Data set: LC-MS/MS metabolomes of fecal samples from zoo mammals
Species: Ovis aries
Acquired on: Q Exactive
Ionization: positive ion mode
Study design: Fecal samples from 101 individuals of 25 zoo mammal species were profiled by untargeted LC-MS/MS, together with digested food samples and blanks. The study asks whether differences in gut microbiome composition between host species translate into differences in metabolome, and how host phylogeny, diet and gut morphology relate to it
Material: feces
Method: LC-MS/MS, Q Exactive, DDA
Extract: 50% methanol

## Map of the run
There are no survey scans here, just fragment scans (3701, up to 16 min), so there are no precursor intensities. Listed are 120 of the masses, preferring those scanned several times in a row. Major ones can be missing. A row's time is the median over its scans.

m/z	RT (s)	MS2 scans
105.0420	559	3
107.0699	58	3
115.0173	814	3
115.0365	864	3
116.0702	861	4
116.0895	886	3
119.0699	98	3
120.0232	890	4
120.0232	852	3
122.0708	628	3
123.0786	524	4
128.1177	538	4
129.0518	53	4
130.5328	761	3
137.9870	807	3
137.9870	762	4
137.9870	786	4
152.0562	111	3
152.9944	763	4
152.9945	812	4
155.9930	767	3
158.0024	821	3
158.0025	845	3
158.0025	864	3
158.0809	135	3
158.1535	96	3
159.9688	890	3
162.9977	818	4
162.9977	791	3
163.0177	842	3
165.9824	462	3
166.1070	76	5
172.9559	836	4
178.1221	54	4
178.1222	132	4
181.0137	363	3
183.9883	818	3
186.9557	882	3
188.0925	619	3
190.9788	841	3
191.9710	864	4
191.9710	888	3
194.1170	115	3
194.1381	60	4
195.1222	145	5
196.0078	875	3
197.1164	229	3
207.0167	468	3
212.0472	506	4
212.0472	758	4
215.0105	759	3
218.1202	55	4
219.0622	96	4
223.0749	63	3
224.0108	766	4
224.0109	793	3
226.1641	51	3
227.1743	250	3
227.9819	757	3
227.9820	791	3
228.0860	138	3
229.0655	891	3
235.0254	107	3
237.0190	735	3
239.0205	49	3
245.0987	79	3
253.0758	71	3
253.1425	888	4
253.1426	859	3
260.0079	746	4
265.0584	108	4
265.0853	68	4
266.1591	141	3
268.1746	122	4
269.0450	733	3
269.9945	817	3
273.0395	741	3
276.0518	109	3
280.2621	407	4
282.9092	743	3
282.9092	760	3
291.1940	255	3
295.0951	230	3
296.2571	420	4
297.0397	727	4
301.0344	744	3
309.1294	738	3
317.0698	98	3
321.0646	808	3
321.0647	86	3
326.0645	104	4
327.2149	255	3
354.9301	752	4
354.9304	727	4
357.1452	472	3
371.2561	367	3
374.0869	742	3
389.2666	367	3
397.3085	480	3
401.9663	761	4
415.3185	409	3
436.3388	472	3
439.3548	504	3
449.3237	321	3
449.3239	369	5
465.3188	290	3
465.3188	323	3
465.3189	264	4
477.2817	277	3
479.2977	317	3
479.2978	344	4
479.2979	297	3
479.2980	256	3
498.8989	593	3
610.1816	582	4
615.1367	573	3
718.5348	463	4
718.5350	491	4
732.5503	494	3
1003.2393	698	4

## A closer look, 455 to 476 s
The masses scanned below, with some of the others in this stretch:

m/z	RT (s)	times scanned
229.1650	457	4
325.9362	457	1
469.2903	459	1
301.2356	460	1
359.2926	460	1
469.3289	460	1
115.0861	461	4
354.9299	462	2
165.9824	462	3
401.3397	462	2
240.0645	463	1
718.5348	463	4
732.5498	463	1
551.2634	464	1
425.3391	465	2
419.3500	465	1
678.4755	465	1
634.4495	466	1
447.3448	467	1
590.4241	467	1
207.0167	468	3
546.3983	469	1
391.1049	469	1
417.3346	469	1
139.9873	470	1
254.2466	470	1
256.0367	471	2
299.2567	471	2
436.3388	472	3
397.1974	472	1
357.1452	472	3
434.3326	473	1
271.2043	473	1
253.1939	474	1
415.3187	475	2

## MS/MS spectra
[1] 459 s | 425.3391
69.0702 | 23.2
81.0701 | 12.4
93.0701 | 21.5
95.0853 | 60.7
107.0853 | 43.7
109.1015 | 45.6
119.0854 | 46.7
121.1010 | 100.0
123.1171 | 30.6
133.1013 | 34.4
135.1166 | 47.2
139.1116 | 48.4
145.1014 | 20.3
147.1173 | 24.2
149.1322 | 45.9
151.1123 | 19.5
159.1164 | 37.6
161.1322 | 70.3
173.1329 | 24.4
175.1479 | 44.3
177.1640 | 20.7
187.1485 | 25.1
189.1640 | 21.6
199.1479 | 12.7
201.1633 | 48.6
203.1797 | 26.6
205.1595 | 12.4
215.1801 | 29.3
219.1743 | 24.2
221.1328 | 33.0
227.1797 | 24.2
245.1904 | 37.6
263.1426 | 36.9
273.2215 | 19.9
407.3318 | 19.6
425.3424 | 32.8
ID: Composition C29H45O2+; not identified further. Confidence 1.00.
Peak formulas, by exact mass: 425.3424 C29H45O2+ (precursor); 407.3318 C29H43O+; 273.2215 C19H29O+; 245.1904 C17H25O+; 227.1797 C17H23+; 221.1328 C17H17+; 219.1743 C15H23O+; 215.1801 C16H23+; 205.1595 C14H21O+; 203.1797 C15H23+; 201.1633 C15H21+; 199.1479 C15H19+; 189.1640 C14H21+; 187.1485 C14H19+; 177.1640 C13H21+; 175.1479 C13H19+; 173.1329 C13H17+; 161.1322 C12H17+; 159.1164 C12H15+; 151.1123 C10H15O+; 149.1322 C11H17+; 147.1173 C11H15+; 145.1014 C11H13+; 139.1116 C9H15O+; 135.1166 C10H15+; 133.1013 C10H13+; 123.1171 C9H15+; 121.1010 C9H13+; 119.0854 C9H11+; 109.1015 C8H13+; 107.0853 C8H11+; 95.0853 C7H11+; 93.0701 C7H9+; 81.0701 C6H9+; 69.0702 C5H9+

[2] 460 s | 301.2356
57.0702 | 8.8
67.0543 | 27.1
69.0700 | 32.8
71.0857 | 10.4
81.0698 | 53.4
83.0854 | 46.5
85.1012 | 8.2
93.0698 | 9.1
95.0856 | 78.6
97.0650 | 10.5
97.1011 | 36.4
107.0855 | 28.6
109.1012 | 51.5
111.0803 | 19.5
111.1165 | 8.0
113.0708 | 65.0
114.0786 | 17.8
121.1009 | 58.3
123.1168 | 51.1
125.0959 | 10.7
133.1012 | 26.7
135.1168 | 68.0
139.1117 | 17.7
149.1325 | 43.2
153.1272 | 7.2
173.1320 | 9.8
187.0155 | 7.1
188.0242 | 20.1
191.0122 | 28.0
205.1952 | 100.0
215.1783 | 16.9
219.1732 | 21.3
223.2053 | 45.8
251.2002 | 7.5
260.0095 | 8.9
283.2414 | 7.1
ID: Likely formula C17H32O4 ([M+H]+, ion C17H33O4+). Confidence 0.91.
Peak formulas, by exact mass: 251.2002 C16H27O2+; 223.2053 C15H27O+; 219.1732 C15H23O+; 215.1783 C16H23+; 205.1952 C15H25+; 153.1272 C10H17O+; 149.1325 C11H17+; 139.1117 C9H15O+; 135.1168 C10H15+; 133.1012 C10H13+; 125.0959 C8H13O+; 123.1168 C9H15+; 121.1009 C9H13+; 111.1165 C8H15+; 111.0803 C7H11O+; 109.1012 C8H13+; 107.0855 C8H11+; 97.1011 C7H13+; 97.0650 C6H9O+; 95.0856 C7H11+; 93.0698 C7H9+; 85.1012 C6H13+; 83.0854 C6H11+; 81.0698 C6H9+; 71.0857 C5H11+; 69.0700 C5H9+; 67.0543 C5H7+; 57.0702 C4H9+

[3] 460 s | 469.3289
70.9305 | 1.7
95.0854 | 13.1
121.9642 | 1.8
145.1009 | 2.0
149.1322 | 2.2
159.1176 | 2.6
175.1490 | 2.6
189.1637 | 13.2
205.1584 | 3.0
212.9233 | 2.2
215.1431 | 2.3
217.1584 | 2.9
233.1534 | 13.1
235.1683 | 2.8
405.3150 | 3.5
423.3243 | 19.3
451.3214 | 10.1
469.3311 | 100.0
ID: Composition C30H45O4+; not identified further. Confidence 1.00.
Peak formulas, by exact mass: 469.3311 C30H45O4+ (precursor); 451.3214 C30H43O3+; 423.3243 C29H43O2+; 405.3150 C29H41O+; 235.1683 C15H23O2+; 233.1534 C15H21O2+; 217.1584 C15H21O+; 215.1431 C15H19O+; 205.1584 C14H21O+; 189.1637 C14H21+; 159.1176 C12H15+; 149.1322 C11H17+; 145.1009 C11H13+; 95.0854 C7H11+

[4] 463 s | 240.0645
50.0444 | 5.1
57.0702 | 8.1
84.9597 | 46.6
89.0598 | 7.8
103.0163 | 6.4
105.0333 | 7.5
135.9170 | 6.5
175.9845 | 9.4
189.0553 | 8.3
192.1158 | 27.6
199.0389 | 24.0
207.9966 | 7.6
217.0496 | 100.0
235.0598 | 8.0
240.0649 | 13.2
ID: Reads as calcium adduct ion (CaC8H14N3O3+). Confidence 0.84.

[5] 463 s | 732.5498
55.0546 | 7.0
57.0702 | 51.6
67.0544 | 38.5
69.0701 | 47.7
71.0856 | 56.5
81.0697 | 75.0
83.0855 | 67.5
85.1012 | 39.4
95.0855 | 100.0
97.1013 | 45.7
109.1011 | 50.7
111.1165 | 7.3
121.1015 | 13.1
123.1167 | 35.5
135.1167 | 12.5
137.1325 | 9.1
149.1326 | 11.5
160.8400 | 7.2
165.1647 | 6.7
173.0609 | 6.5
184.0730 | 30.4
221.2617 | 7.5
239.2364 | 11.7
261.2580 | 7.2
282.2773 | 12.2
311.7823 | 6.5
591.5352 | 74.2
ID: Composition C40H79NO8P+; not identified further. Confidence 1.00.
Peak formulas, by exact mass: 591.5352 C38H71O4+; 261.2580 C19H33+; 239.2364 C16H31O+; 184.0730 C5H15NO4P+; 149.1326 C11H17+; 137.1325 C10H17+; 135.1167 C10H15+; 123.1167 C9H15+; 121.1015 C9H13+; 111.1165 C8H15+; 109.1011 C8H13+; 97.1013 C7H13+; 95.0855 C7H11+; 85.1012 C6H13+; 83.0855 C6H11+; 81.0697 C6H9+; 71.0856 C5H11+; 69.0701 C5H9+; 67.0544 C5H7+; 57.0702 C4H9+; 55.0546 C4H7+

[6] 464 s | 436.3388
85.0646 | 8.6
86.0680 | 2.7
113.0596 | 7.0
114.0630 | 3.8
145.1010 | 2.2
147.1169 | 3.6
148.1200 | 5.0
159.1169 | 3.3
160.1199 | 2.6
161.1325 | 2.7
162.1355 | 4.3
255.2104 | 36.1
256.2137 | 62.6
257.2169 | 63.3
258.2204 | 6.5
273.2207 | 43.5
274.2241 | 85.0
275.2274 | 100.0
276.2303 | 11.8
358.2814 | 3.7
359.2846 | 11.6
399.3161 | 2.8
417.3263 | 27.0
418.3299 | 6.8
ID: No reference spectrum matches. No confident formula. By mass alone: 113.0596 C6H9O2+, 85.0646 C5H9O+.

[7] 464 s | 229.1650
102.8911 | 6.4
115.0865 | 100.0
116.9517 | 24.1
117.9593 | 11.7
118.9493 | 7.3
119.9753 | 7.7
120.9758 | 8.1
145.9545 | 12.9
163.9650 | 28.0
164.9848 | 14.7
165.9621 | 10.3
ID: Composition C10H21N4O2+; not identified further.

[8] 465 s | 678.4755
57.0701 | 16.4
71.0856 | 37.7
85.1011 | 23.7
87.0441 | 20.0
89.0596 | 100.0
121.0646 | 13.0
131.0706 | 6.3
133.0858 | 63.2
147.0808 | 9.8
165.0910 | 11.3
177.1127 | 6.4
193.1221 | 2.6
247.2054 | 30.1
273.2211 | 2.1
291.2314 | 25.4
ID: Likely formula C35H64O11 ([M+NH4]+, ion C35H68NO11+). Confidence 0.99. Class: Phenol ethers.
Peak formulas, by exact mass: 291.2314 C19H31O2+; 247.2054 C17H27O+; 177.1127 C8H17O4+; 165.0910 C10H13O2+; 147.0808 C10H11O+; 133.0858 C6H13O3+; 131.0706 C6H11O3+; 121.0646 C8H9O+; 89.0596 C4H9O2+; 87.0441 C4H7O2+; 85.1011 C6H13+; 71.0856 C5H11+; 57.0701 C4H9+
Chance of each structure for C35H64O11 [M+NH4]+: CCCCCCCCCc1ccc(OCCOCCOCCOCCOCCOCCOCCOCCOCCOCCO)cc1 (29%); CCCCCCC(C)(C)c1ccc(OCCOCCOCCOCCOCCOCCOCCOCCOCCOCCO)cc1 (14%); CC(C)C(C)CC(C)(C)c1ccc(OCCOCCOCCOCCOCCOCCOCCOCCOCCOCCO)cc1 (6%); CC(C)CCCCCCc1ccc(OCCOCCOCCOCCOCCOCCOCCOCCOCCOCCO)cc1 (3%); none of these (48%)

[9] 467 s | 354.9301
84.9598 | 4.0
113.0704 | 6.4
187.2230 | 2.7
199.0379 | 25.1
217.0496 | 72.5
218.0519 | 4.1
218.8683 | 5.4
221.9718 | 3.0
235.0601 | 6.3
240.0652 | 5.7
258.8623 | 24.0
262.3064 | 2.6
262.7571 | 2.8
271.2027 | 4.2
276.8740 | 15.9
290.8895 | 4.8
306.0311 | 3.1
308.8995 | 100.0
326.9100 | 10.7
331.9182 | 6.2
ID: Reads as inorganic or metal-containing ion. A better scan would help confirm this. Confidence 0.78.

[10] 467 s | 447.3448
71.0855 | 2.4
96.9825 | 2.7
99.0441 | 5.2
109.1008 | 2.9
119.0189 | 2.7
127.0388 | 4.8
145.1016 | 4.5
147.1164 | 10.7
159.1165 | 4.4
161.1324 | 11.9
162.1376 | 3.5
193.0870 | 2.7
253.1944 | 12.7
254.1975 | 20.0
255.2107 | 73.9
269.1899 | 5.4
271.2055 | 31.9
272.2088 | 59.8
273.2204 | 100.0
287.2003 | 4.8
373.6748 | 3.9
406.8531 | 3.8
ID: Likely formula C28H46O4 ([M+H]+, ion C28H47O4+). Confidence 0.89.
Peak formulas, by exact mass: 287.2003 C19H27O2+; 273.2204 C19H29O+; 271.2055 C19H27O+; 255.2107 C19H27+; 161.1324 C12H17+; 159.1165 C12H15+; 147.1164 C11H15+; 145.1016 C11H13+; 127.0388 C6H7O3+; 99.0441 C5H7O2+

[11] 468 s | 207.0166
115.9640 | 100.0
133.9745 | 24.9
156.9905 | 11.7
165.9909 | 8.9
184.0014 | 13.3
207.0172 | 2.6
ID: Reads as inorganic or metal-containing ion. Confidence 0.80.

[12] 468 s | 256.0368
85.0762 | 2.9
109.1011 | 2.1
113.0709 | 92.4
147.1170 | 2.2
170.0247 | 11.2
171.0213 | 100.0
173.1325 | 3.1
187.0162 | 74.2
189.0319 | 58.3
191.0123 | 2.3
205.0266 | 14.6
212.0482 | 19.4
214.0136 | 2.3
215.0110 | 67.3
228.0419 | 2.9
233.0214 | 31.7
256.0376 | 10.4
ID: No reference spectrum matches. No confident formula. Mass differences fit CO2 to 212.0482. By mass alone: 113.0709 C5H9N2O+.

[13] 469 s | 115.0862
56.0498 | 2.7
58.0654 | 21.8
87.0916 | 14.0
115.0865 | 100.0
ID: Likely formula C5H10N2O ([M+H]+, ion C5H11N2O+). Confidence 0.90.
Peak formulas, by exact mass: 115.0865 C5H11N2O+ (precursor); 87.0916 C4H11N2+; 58.0654 C3H8N+; 56.0498 C3H6N+
Chance of each structure for C5H10N2O [M+H]+: 1,3-Dimethyl-2-imidazolidinone, CN1CCN(C)C1=O (34%); 1-methylpiperazin-2-one, CN1CCNCC1=O (7%); none of these (59%)

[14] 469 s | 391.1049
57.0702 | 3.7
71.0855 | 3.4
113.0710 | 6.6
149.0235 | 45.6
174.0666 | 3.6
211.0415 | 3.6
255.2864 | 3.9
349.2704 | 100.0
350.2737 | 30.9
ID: Composition C21H21NaO4P+; not identified further. Another ion of the same compound would help confirm this. Some main peaks are unassigned, so the spectrum may be mixed.

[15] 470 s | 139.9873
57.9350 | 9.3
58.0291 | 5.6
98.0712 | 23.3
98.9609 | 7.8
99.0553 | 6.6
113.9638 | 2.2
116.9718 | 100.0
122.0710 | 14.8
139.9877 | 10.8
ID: Reads as inorganic or metal-containing ion. A better scan would help confirm this. Confidence 0.78.

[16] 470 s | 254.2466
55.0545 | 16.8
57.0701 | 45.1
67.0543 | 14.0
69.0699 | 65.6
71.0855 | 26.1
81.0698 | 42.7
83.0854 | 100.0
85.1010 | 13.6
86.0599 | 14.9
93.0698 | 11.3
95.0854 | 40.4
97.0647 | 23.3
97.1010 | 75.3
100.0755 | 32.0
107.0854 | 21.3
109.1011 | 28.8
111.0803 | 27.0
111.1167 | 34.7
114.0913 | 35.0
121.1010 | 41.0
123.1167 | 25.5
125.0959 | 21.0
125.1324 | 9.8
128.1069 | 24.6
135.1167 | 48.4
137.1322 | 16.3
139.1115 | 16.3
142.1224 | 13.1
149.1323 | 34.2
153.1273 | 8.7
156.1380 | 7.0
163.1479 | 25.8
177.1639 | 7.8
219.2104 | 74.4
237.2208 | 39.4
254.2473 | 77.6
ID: Likely formula C16H31NO ([M+H]+, ion C16H32NO+). Confidence 0.75. Class: Fatty Acyls.
Peak formulas, by exact mass: 254.2473 C16H32NO+ (precursor); 237.2208 C16H29O+; 219.2104 C16H27+; 177.1639 C13H21+; 156.1380 C9H18NO+; 153.1273 C10H17O+; 142.1224 C8H16NO+; 139.1115 C9H15O+; 137.1322 C10H17+; 135.1167 C10H15+; 128.1069 C7H14NO+; 125.1324 C9H17+; 125.0959 C8H13O+; 123.1167 C9H15+; 121.1010 C9H13+; 114.0913 C6H12NO+; 111.1167 C8H15+; 111.0803 C7H11O+; 109.1011 C8H13+; 107.0854 C8H11+; 100.0755 C5H10NO+; 97.1010 C7H13+; 97.0647 C6H9O+; 95.0854 C7H11+; 93.0698 C7H9+; 86.0599 C4H8NO+; 85.1010 C6H13+; 83.0854 C6H11+; 81.0698 C6H9+; 71.0855 C5H11+; 69.0699 C5H9+; 67.0543 C5H7+; 57.0701 C4H9+; 55.0545 C4H7+

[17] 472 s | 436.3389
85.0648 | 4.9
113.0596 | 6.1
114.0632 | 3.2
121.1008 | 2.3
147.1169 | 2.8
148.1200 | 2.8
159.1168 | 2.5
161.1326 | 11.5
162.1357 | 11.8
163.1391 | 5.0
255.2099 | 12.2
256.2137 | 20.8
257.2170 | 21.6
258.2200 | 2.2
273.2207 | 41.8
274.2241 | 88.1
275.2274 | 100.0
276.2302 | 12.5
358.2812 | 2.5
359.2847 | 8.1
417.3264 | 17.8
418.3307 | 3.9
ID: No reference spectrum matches. No confident formula. By mass alone: 161.1326 C12H17+, 113.0596 C6H9O2+.

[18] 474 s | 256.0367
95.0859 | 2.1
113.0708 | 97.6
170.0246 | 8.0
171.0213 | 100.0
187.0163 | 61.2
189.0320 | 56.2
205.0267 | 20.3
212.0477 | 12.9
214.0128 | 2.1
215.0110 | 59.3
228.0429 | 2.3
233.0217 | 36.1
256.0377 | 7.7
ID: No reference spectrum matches. No confident formula. Mass differences fit CO2 to 212.0477. By mass alone: 113.0708 C5H9N2O+.

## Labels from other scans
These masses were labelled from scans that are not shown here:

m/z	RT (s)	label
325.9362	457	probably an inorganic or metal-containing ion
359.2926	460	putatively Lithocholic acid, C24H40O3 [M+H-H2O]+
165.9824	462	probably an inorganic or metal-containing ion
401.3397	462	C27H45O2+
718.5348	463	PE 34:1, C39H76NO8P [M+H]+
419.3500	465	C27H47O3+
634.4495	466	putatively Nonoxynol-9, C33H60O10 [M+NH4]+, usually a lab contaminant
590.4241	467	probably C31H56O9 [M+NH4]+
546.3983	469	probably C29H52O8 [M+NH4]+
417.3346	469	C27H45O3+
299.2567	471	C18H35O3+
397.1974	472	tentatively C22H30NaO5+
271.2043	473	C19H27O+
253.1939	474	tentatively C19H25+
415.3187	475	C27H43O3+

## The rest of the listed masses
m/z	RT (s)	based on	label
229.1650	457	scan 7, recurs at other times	probably C10H21N4O2+ (perhaps background, or a peak's tail)
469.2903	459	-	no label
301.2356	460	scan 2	probably C17H32O4 [M+H]+
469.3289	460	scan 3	C30H45O4+
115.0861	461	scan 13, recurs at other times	probably C5H10N2O [M+H]+ (perhaps background, or a peak's tail)
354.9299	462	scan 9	probably an inorganic or metal-containing ion
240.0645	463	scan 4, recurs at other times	probably a calcium adduct ion (perhaps background, or a peak's tail)
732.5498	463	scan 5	C40H79NO8P+
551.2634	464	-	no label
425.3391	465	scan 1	C29H45O2+
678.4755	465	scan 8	probably C35H64O11 [M+NH4]+
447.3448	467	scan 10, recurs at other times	probably C28H46O4 [M+H]+ (perhaps background, or a peak's tail)
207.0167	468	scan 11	probably an inorganic or metal-containing ion
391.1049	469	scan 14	probably C21H21NaO4P+ (the spectrum may be mixed)
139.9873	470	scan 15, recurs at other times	probably an inorganic or metal-containing ion (perhaps background, or a peak's tail)
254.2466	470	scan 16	probably C16H31NO [M+H]+
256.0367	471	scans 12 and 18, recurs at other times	no label (perhaps background, or a peak's tail)
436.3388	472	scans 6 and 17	no label
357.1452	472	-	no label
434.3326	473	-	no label